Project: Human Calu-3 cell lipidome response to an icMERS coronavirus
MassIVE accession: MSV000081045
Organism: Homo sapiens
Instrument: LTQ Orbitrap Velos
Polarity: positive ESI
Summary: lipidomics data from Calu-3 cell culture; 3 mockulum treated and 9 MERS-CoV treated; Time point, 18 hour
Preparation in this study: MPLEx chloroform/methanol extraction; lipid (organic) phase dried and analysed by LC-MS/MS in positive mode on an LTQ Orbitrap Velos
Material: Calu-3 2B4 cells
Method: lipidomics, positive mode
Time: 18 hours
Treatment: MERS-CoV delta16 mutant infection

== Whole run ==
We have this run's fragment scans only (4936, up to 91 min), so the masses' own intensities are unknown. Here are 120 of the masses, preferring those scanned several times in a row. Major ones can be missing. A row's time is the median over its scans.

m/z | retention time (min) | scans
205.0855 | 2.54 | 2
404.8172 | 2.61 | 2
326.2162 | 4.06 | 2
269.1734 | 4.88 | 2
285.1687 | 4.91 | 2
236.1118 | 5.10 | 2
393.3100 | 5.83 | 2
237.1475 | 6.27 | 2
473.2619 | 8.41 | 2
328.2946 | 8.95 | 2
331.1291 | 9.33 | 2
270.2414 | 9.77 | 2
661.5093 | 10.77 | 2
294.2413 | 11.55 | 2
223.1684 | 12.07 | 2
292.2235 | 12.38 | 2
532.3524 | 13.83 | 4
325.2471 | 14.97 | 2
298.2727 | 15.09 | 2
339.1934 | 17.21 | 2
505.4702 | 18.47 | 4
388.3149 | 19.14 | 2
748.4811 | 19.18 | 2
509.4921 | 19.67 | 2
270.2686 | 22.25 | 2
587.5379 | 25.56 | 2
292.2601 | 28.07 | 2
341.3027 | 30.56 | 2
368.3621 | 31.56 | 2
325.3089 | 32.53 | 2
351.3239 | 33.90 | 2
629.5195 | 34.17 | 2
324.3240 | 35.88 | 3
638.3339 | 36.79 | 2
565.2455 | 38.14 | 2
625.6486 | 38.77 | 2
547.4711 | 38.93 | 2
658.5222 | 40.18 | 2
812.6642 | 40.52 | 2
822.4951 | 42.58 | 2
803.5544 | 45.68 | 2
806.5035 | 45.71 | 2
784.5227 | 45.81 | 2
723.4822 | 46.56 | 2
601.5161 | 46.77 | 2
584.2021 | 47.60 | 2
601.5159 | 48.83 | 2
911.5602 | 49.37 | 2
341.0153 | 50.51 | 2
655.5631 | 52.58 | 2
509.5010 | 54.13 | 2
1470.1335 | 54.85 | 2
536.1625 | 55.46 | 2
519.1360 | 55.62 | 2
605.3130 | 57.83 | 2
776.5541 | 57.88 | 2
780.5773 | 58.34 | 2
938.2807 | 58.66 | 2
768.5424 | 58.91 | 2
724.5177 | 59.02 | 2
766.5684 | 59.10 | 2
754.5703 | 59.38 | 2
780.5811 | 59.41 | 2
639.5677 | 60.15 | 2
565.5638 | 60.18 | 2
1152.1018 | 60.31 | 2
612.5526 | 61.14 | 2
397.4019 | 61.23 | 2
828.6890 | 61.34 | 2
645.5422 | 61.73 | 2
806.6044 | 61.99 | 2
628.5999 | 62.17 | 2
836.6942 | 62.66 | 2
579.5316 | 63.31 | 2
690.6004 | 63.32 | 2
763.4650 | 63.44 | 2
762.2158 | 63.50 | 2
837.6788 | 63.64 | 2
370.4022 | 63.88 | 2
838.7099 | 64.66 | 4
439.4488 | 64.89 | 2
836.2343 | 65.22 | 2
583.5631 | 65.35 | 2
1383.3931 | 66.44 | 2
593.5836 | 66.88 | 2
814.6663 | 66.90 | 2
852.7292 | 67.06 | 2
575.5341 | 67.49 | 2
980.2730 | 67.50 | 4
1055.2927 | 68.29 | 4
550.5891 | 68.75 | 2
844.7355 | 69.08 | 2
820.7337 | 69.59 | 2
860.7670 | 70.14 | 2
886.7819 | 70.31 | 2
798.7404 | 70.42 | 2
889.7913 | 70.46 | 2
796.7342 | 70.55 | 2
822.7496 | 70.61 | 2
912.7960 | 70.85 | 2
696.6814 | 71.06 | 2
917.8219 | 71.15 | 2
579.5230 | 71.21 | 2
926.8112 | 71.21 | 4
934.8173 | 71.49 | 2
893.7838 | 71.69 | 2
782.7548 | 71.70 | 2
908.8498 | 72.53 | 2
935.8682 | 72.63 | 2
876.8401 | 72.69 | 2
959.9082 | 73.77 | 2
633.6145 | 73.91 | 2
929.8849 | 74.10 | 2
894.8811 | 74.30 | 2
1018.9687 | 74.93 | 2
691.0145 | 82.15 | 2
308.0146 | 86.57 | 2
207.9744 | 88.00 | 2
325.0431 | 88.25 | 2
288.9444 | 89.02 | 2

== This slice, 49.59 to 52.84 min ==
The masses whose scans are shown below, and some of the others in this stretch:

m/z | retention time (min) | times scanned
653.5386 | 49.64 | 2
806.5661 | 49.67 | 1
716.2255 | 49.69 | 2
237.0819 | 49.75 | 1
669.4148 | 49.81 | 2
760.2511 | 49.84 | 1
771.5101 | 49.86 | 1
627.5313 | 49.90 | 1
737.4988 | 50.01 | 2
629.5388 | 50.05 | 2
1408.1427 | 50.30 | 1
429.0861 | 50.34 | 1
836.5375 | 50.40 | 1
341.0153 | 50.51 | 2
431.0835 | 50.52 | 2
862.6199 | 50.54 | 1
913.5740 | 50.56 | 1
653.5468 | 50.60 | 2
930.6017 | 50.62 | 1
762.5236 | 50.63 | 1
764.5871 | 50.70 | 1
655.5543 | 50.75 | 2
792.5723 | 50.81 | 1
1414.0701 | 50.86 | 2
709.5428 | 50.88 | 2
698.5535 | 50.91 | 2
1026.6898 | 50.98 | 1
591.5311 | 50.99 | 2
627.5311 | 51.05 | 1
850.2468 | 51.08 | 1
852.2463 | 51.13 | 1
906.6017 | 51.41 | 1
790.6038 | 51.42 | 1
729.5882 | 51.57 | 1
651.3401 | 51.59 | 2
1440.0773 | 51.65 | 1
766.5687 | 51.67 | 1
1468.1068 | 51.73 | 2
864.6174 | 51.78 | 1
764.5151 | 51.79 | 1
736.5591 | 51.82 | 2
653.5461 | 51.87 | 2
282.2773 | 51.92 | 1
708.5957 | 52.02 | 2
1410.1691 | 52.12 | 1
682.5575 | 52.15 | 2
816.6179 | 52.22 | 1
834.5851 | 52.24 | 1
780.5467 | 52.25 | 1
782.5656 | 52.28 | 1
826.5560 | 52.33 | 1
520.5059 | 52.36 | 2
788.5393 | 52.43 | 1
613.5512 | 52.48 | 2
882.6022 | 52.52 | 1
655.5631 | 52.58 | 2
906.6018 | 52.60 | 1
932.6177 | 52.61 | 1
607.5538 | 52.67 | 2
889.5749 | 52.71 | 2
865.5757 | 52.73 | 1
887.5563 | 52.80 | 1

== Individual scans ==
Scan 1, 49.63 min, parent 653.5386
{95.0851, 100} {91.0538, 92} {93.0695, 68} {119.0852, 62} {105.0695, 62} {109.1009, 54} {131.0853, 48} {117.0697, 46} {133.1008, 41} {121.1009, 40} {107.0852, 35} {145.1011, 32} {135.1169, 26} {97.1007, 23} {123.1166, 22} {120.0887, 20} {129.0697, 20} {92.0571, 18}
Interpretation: Low-mass fragments fit 145.1011 C11H13+, 135.1169 C10H15+, 133.1008 C10H13+, 131.0853 C10H11+, 129.0697 C10H9+, 123.1166 C9H15+, 121.1009 C9H13+, 119.0852 C9H11+, 117.0697 C9H9+, 109.1009 C8H13+, 107.0852 C8H11+, 105.0695 C8H9+, 97.1007 C7H13+, 95.0851 C7H11+, 93.0695 C7H9+, 91.0538 C7H7+. Commonly read as 91.0538 (benzyl or tropylium), though other structures fit.

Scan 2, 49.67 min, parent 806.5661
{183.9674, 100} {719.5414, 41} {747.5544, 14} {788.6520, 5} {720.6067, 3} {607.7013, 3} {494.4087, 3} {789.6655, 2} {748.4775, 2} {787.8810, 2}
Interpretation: Best ion formula, uncertain: C46H81NO8P+. A better scan would help confirm this. Much of the strong signal is not assigned to this ion.

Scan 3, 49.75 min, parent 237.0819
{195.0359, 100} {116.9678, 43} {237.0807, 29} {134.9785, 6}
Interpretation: Likely inorganic or metal-containing ion. (p = 0.93)

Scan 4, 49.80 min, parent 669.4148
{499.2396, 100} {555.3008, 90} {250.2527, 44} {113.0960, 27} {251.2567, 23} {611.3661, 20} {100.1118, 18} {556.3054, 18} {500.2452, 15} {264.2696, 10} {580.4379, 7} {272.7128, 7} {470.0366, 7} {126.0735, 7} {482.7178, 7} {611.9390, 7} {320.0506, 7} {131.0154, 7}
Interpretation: Low-mass fragments fit 113.0960 C7H13O+, 100.1118 C6H14N+.

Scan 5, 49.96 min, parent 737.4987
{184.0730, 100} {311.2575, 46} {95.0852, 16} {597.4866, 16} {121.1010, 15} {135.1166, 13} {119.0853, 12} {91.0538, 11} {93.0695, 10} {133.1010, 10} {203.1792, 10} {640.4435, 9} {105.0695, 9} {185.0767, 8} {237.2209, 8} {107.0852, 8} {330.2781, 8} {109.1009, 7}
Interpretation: Low-mass fragments fit 135.1166 C10H15+, 133.1010 C10H13+, 121.1010 C9H13+, 119.0853 C9H11+, 109.1009 C8H13+, 107.0852 C8H11+, 105.0695 C8H9+, 95.0852 C7H11+, 93.0695 C7H9+, 91.0538 C7H7+.

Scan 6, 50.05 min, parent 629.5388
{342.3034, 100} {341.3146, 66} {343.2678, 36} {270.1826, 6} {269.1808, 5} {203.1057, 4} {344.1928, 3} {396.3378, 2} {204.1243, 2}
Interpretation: Best ion formula, uncertain: C41H71O4+. The selected precursor is its M+2 isotope peak.

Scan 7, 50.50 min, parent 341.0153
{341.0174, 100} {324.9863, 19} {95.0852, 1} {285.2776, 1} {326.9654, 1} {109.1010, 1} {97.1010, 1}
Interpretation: Tentative formulas, best first: C18H14BrO2+ 0.18; C10H13O11S+ 0.13. Low-mass fragments fit 95.0852 C7H11+.

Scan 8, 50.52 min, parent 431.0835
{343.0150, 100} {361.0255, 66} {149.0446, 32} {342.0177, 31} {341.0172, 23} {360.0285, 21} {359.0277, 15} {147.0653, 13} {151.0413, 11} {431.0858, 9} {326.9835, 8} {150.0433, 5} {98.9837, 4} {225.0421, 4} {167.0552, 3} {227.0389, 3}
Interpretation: Likely metal adduct ion. (p = 0.54)

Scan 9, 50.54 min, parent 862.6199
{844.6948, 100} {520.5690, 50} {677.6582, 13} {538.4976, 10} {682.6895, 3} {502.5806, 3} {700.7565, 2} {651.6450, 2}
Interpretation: Composition C46H88NO13+; not identified further. A better scan would help confirm this. Much of the strong signal is not assigned to this ion.

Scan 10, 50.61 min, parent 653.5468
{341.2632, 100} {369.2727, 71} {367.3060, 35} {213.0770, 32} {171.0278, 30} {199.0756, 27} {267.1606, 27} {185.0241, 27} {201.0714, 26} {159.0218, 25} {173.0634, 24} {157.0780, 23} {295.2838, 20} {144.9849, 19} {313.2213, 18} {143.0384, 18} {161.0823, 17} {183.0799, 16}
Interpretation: Composition C43H73O4+; not identified further. A better scan would help confirm this. Much of the strong signal is not assigned to this ion.

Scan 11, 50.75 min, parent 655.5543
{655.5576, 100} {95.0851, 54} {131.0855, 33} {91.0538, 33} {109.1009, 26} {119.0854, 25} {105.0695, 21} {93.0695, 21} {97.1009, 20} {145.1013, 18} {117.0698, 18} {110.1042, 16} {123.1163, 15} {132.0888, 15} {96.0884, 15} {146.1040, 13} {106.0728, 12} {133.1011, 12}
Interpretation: Low-mass fragments fit 145.1013 C11H13+, 133.1011 C10H13+, 131.0855 C10H11+, 123.1163 C9H15+, 119.0854 C9H11+, 117.0698 C9H9+, 109.1009 C8H13+, 105.0695 C8H9+, 97.1009 C7H13+, 95.0851 C7H11+, 93.0695 C7H9+, 91.0538 C7H7+. Commonly read as 91.0538 (benzyl or tropylium), though other structures fit.

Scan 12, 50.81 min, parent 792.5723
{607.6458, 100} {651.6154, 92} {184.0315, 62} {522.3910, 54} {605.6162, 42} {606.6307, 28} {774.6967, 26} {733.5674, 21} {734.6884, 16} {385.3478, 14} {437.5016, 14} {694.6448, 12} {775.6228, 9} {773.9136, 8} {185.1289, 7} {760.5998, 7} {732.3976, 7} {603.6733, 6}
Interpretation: Best ion formula, uncertain: C42H83NO10P+. (p = 0.66).
Peak formulas, by exact mass:
522.3910: C27H57NO6P+
385.3478: C27H45O+

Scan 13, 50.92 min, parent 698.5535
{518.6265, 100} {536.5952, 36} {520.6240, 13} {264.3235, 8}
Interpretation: Composition C40H76NO8+; not identified further. A better scan would help confirm this. Much of the strong signal is not assigned to this ion.

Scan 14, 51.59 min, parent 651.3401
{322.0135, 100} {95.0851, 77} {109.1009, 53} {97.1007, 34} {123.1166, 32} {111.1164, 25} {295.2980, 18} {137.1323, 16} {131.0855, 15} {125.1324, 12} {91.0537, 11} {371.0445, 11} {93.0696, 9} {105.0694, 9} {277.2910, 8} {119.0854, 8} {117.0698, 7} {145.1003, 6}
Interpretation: Tentative formulas, best first: C40H47N2O6+ 0.15. Low-mass fragments fit 137.1323 C10H17+, 131.0855 C10H11+, 125.1324 C9H17+, 123.1166 C9H15+, 119.0854 C9H11+, 117.0698 C9H9+, 111.1164 C8H15+, 109.1009 C8H13+, 105.0694 C8H9+, 97.1007 C7H13+, 95.0851 C7H11+, 93.0696 C7H9+, 91.0537 C7H7+.

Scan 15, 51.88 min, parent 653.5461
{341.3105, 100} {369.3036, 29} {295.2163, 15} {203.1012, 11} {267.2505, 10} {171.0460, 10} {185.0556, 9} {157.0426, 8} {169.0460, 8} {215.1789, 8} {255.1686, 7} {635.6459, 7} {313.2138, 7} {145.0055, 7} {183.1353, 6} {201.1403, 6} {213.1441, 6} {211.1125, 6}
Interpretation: Composition C43H73O4+; not identified further. A better scan would help confirm this. Much of the strong signal is not assigned to this ion.

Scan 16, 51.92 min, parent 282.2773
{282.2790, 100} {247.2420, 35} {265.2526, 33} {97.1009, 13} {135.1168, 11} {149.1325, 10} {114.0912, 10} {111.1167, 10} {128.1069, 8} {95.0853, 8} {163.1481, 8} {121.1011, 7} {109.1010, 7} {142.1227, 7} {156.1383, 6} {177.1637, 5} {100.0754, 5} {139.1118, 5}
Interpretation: Tentatively the lipid FA 18:1 amide (C18H35NO, [M+H]+). (p = 0.61).
Peak formulas, by exact mass:
282.2790: precursor
265.2526: C18H33O+ (NH3 lost)
247.2420: C18H31+ (H2O + NH3 lost)
156.1383: C9H18NO+
149.1325: C11H17+
142.1227: C8H16NO+
139.1118: C9H15O+
135.1168: C10H15+
128.1069: C7H14NO+
121.1011: C9H13+
114.0912: C6H12NO+
111.1167: C8H15+
109.1010: C8H13+
100.0754: C5H10NO+
97.1009: C7H13+
95.0853: C7H11+

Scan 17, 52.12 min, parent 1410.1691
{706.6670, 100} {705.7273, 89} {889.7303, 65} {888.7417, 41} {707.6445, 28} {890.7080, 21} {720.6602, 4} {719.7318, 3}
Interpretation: Best ion formula, uncertain: C78H163N4O12P2+. Another ion of the same compound would help confirm this. Much of the strong signal is not assigned to this ion.

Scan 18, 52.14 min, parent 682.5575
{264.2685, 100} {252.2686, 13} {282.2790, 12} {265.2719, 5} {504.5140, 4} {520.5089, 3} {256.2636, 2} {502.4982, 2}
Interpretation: Likely the lipid HexCer 34:1;O2 (C40H77NO8, [M+H-H2O]+). (p = 0.81).
Peak formulas, by exact mass:
282.2790: C18H36NO+
264.2685: C18H34N+
252.2686: C17H34N+

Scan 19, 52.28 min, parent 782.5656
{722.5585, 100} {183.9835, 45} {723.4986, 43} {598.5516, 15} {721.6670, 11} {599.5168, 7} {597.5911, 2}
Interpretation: Best ion formula, uncertain: C44H81NO8P+.

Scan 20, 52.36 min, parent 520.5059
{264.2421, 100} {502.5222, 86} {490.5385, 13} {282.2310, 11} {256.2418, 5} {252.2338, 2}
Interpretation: Composition C34H66NO2+; not identified further. A better scan would help confirm this. Much of the strong signal is not assigned to this ion.

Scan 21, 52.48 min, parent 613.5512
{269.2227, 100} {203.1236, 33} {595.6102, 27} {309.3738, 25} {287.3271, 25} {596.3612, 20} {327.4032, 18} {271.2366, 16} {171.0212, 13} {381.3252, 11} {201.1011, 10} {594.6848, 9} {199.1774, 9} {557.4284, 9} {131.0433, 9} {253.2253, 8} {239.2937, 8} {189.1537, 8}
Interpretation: Best ion formula, uncertain: C41H73O3+. A better scan would help confirm this. Much of the strong signal is not assigned to this ion.

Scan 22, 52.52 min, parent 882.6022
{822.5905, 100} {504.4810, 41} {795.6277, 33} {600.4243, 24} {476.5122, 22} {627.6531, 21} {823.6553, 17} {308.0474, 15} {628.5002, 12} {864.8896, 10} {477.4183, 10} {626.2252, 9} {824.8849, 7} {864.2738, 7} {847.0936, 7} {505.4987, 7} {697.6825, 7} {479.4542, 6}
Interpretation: Best ion formula, uncertain: C45H89NO13P+. Another ion of the same compound would help confirm this.

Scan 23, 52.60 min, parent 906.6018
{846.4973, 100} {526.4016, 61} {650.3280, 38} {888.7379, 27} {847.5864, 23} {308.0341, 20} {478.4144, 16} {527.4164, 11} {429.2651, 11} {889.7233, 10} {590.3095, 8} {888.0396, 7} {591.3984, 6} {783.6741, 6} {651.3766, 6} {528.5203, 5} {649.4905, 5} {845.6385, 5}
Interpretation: Best ion formula, uncertain: C47H89NO13P+. A better scan would help confirm this.

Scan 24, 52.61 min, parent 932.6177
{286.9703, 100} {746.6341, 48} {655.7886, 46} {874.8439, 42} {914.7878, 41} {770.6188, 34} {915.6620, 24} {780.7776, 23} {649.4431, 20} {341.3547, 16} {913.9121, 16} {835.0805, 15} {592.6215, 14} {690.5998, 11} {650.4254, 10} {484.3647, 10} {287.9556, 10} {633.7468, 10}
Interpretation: Best ion formula, uncertain: C49H91NO13P+. Much of the strong signal is not assigned to this ion.

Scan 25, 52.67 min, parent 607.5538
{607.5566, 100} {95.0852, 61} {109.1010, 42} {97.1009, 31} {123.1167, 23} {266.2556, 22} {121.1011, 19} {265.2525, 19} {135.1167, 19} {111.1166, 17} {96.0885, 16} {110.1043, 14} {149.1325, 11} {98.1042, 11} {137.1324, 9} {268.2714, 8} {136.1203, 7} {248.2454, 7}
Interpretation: Best ion formula, uncertain: C39H73O4+.

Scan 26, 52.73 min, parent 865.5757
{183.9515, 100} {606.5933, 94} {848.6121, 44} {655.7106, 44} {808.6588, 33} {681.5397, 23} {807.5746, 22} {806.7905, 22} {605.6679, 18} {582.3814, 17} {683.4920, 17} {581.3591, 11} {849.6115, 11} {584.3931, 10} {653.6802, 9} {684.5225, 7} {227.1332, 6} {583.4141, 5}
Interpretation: Best ion formula, uncertain: C45H86O13P+. Another ion of the same compound would help confirm this. Much of the strong signal is not assigned to this ion.

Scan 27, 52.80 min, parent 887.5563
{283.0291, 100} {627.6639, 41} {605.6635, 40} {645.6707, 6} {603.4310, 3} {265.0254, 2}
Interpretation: Best ion formula, uncertain: C45H85NaO13P+. A better scan would help confirm this.

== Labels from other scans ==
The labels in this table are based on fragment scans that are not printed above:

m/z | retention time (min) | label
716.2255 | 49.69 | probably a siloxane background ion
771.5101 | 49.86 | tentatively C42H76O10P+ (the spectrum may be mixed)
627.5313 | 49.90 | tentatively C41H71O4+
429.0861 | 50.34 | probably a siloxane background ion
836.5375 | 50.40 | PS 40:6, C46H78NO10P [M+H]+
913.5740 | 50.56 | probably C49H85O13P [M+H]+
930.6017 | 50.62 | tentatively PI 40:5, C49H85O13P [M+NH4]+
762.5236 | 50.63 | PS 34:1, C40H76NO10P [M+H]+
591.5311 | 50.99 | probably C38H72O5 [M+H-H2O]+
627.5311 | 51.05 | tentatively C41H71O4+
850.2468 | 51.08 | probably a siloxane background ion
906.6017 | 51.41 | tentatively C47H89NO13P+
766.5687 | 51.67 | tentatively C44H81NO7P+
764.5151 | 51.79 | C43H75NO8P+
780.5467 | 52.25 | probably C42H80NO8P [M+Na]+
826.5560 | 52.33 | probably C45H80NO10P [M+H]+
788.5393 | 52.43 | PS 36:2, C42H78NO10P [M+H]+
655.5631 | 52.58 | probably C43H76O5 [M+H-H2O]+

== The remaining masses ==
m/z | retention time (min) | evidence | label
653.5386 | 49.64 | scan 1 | no label
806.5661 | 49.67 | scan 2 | tentatively C46H81NO8P+ (the spectrum may be mixed)
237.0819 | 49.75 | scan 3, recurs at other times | probably an inorganic or metal-containing ion (perhaps background, or a peak's tail)
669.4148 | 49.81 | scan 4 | no label
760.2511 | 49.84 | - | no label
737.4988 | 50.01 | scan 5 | no label
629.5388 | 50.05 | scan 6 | perhaps an isotope peak of C41H71O4+
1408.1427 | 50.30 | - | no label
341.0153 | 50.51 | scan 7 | no label
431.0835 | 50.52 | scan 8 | probably a metal adduct ion
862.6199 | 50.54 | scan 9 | probably C46H88NO13+ (the spectrum may be mixed)
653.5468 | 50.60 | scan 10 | probably C43H73O4+ (the spectrum may be mixed)
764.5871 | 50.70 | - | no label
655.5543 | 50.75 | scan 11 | no label
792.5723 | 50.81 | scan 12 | tentatively C42H83NO10P+
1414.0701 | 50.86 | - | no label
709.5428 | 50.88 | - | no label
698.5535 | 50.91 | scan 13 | probably C40H76NO8+ (the spectrum may be mixed)
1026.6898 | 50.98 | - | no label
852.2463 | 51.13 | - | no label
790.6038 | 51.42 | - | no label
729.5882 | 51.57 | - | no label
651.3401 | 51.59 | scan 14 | no label
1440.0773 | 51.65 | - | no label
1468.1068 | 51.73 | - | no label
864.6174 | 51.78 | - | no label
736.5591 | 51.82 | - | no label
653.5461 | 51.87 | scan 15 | probably C43H73O4+ (the spectrum may be mixed)
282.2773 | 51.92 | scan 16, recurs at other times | tentatively FA 18:1 amide, C18H35NO [M+H]+, usually a lab contaminant (perhaps background, or a peak's tail)
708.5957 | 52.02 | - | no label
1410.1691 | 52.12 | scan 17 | tentatively C78H163N4O12P2+ (the spectrum may be mixed)
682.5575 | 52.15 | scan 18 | likely HexCer 34:1;O2, C40H77NO8 [M+H-H2O]+
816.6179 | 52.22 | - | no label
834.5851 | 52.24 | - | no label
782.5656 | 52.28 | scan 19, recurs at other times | tentatively C44H81NO8P+ (perhaps background, or a peak's tail)
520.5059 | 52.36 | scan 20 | probably C34H66NO2+ (the spectrum may be mixed)
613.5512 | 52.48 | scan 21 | tentatively C41H73O3+ (the spectrum may be mixed)
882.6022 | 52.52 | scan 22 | tentatively C45H89NO13P+
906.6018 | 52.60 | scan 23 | tentatively C47H89NO13P+
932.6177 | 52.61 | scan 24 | tentatively C49H91NO13P+ (the spectrum may be mixed)
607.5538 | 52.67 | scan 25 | perhaps an isotope peak of C39H73O4+
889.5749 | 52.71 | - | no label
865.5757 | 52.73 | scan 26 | tentatively C45H86O13P+ (the spectrum may be mixed)
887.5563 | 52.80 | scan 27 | tentatively C45H85NaO13P+